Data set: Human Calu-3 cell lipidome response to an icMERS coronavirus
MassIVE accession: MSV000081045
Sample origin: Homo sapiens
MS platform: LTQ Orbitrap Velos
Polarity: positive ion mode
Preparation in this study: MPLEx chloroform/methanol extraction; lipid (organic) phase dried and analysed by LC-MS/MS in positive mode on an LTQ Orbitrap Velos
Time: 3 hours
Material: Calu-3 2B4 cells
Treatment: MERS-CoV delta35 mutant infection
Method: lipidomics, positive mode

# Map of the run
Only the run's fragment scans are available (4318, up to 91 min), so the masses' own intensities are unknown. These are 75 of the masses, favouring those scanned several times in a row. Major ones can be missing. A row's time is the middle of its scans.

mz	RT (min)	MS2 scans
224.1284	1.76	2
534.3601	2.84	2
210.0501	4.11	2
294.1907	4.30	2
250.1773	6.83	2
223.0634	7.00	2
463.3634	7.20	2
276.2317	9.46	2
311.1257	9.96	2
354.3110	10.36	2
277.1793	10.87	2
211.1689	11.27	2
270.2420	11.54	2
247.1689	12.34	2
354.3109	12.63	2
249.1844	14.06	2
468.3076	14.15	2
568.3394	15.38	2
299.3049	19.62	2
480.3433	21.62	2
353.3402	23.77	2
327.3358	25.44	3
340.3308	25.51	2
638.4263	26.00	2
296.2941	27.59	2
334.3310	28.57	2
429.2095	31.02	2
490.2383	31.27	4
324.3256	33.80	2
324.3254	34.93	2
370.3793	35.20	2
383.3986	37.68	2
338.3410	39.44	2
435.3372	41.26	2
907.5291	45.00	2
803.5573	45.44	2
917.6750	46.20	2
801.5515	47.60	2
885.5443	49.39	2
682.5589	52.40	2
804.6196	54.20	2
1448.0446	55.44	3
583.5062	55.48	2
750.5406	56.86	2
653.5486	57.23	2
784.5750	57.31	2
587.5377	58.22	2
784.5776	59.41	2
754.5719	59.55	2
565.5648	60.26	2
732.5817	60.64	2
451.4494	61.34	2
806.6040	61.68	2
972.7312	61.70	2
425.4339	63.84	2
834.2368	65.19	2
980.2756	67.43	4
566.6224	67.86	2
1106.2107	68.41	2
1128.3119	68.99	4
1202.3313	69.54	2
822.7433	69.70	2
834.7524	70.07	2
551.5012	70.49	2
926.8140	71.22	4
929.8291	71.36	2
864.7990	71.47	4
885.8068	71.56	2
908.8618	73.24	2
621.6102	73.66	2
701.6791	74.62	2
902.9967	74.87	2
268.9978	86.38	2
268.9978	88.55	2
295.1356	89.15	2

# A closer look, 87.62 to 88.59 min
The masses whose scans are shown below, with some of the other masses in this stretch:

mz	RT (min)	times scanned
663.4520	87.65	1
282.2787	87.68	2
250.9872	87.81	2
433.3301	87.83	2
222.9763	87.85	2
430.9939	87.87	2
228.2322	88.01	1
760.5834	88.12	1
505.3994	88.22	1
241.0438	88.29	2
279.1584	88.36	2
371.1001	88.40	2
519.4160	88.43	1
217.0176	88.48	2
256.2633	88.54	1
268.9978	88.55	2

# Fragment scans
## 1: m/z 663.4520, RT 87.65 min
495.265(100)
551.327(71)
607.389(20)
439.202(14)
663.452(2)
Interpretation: Mass differences fit C4H8 to 607.389. [M+H]+ of C42H63O4P; best candidate, uncertain: Tris(2,4-di-tert-butylphenyl)phosphate, CC(C)(C)c1ccc(OP(=O)(Oc2ccc(C(C)(C)C)cc2C(C)(C)C)Oc2ccc(C(C)(C)C)cc2C(C)(C)C)c(C(C)(C)C)c1. Confidence 0.54.
Ranked candidates for C42H63O4P [M+H]+: Tris(2,4-di-tert-butylphenyl)phosphate, CC(C)(C)c1ccc(OP(=O)(Oc2ccc(C(C)(C)C)cc2C(C)(C)C)Oc2ccc(C(C)(C)C)cc2C(C)(C)C)c(C(C)(C)C)c1: 0.54 | tris(3,5-ditert-butylphenyl) phosphate, CC(C)(C)c1cc(OP(=O)(Oc2cc(C(C)(C)C)cc(C(C)(C)C)c2)Oc2cc(C(C)(C)C)cc(C(C)(C)C)c2)cc(C(C)(C)C)c1: 0.04 | something else: 0.42

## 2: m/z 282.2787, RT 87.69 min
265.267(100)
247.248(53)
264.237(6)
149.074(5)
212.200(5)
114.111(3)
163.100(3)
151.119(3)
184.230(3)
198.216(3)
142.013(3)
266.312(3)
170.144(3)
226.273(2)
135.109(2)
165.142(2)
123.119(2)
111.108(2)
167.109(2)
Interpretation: Ion formula C18H36NO+; adduct and structure open. A better scan would help confirm this. Some main peaks are unassigned, so the spectrum may be mixed.

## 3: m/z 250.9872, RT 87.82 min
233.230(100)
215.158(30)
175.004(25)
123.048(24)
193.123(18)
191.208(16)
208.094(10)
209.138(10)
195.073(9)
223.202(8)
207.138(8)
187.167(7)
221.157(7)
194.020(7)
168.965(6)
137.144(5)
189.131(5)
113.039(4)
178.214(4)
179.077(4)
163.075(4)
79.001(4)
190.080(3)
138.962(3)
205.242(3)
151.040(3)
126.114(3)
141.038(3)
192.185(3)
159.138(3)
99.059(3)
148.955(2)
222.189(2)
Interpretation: Reads as inorganic or metal-containing ion. A better scan would help confirm this. Confidence 0.78.

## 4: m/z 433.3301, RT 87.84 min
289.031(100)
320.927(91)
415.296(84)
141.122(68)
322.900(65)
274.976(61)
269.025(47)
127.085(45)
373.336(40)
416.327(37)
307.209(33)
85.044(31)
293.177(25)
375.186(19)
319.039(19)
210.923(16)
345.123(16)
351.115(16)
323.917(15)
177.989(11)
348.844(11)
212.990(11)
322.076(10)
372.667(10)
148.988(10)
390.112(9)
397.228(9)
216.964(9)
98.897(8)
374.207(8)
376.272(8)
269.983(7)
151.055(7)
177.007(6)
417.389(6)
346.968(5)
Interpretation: Best ion formula, uncertain: C27H45O4+. Some main peaks are unassigned, so the spectrum may be mixed.

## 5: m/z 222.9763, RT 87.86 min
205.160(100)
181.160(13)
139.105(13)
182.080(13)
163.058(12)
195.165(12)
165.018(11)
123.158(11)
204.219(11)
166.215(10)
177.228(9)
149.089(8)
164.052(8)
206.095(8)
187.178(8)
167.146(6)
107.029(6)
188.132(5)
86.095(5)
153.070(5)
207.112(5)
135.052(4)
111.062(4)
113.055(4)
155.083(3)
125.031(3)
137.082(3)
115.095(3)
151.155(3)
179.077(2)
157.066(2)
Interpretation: Reads as inorganic or metal-containing ion. A better scan would help confirm this. Confidence 0.78.

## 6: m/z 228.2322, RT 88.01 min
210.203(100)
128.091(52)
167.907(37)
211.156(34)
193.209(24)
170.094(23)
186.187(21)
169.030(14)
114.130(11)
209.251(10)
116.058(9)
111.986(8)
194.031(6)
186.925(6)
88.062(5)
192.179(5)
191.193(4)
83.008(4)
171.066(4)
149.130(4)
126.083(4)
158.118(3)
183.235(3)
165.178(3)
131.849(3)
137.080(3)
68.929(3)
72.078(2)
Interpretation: Best ion formula, uncertain: C14H30NO+. A better scan would help confirm this. Some main peaks are unassigned, so the spectrum may be mixed.

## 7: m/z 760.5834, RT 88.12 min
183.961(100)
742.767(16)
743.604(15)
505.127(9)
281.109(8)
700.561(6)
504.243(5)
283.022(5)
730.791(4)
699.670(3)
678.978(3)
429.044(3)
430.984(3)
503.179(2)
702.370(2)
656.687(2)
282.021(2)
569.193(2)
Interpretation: Ion formula C42H83NO8P+; adduct and structure open. A better scan would help confirm this. Some main peaks are unassigned, so the spectrum may be mixed.

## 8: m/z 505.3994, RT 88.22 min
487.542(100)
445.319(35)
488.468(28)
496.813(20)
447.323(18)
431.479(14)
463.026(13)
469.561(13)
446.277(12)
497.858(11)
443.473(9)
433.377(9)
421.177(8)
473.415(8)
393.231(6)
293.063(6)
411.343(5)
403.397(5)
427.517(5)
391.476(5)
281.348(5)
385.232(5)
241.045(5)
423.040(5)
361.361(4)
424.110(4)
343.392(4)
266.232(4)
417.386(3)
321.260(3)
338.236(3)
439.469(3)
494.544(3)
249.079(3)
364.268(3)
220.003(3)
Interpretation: Best ion formula, uncertain: C30H53N2O4+. A better scan would help confirm this.

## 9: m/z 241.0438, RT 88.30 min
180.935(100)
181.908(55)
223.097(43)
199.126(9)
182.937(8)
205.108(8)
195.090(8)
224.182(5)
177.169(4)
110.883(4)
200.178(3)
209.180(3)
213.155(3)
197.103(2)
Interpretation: Reads as inorganic or metal-containing ion. A better scan would help confirm this. Confidence 0.78.

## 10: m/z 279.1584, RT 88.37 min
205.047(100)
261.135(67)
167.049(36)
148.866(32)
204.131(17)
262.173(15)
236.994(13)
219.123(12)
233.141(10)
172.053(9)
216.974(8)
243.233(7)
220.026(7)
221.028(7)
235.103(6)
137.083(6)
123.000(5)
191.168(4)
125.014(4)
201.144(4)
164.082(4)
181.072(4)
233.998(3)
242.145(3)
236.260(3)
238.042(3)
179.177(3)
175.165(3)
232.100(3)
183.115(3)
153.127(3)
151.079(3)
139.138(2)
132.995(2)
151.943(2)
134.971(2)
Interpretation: Best ion formula, uncertain: C16H23O4+. A better scan would help confirm this. Some main peaks are unassigned, so the spectrum may be mixed.

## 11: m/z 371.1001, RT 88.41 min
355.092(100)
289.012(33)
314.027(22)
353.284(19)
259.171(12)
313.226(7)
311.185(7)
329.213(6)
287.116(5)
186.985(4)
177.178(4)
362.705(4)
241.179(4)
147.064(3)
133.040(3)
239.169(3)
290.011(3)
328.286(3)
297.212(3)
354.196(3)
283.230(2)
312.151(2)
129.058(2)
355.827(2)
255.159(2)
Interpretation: Reads as siloxane background ion. A better scan would help confirm this. Confidence 0.93.

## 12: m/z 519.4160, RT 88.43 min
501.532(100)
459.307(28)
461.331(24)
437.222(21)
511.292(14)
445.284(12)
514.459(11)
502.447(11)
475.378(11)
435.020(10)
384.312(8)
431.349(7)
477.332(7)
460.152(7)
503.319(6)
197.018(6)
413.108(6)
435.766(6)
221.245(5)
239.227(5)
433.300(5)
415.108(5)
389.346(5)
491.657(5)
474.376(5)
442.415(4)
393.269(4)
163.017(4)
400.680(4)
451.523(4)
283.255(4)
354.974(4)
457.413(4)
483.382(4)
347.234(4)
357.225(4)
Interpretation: Best ion formula, uncertain: C31H55N2O4+. A better scan would help confirm this.

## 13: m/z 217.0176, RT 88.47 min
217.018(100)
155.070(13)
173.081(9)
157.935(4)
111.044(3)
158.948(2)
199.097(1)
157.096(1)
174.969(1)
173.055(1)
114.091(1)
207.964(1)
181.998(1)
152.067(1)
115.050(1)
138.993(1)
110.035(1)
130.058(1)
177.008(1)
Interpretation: By mass alone: 111.044 C6H7O2+. No formula scored well. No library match.

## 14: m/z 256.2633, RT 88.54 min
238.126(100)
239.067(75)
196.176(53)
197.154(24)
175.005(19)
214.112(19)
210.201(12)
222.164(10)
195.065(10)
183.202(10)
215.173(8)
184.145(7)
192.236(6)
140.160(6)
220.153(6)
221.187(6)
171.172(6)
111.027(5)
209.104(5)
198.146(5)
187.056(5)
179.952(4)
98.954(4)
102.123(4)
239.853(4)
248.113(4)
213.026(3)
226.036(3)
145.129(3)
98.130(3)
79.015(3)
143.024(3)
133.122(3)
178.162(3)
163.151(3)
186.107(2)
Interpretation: Best ion formula, uncertain: C16H34NO+. A better scan would help confirm this.

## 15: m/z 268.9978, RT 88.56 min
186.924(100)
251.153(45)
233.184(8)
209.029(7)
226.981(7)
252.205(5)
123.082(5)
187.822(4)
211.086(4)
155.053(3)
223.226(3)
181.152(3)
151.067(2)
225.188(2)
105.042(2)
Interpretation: Likely salt cluster ion: C6H9O6Na4+. A better scan would help confirm this. Confidence 0.95.

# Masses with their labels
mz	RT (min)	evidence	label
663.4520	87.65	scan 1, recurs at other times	tentatively Tris(2,4-di-tert-butylphenyl)phosphate, C42H63O4P [M+H]+, usually a lab contaminant (perhaps background, or a peak's tail)
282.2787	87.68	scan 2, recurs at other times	probably C18H36NO+ (the spectrum may be mixed) (perhaps background, or a peak's tail)
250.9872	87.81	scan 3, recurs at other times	probably an inorganic or metal-containing ion (perhaps background, or a peak's tail)
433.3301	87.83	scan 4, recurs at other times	tentatively C27H45O4+ (the spectrum may be mixed) (perhaps background, or a peak's tail)
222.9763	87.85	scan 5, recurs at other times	probably an inorganic or metal-containing ion (perhaps background, or a peak's tail)
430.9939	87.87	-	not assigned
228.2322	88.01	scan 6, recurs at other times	tentatively C14H30NO+ (the spectrum may be mixed) (perhaps background, or a peak's tail)
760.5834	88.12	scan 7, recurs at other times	probably C42H83NO8P+ (the spectrum may be mixed) (perhaps background, or a peak's tail)
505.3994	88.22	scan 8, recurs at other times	tentatively C30H53N2O4+ (perhaps background, or a peak's tail)
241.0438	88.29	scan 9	probably an inorganic or metal-containing ion
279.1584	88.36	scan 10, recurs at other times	tentatively C16H23O4+ (the spectrum may be mixed) (perhaps background, or a peak's tail)
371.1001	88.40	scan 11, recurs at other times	probably a siloxane background ion (perhaps background, or a peak's tail)
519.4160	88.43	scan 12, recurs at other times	tentatively C31H55N2O4+ (perhaps background, or a peak's tail)
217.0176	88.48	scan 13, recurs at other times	not assigned (perhaps background, or a peak's tail)
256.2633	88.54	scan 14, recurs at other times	tentatively C16H34NO+ (perhaps background, or a peak's tail)
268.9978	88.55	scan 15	probably a salt cluster ion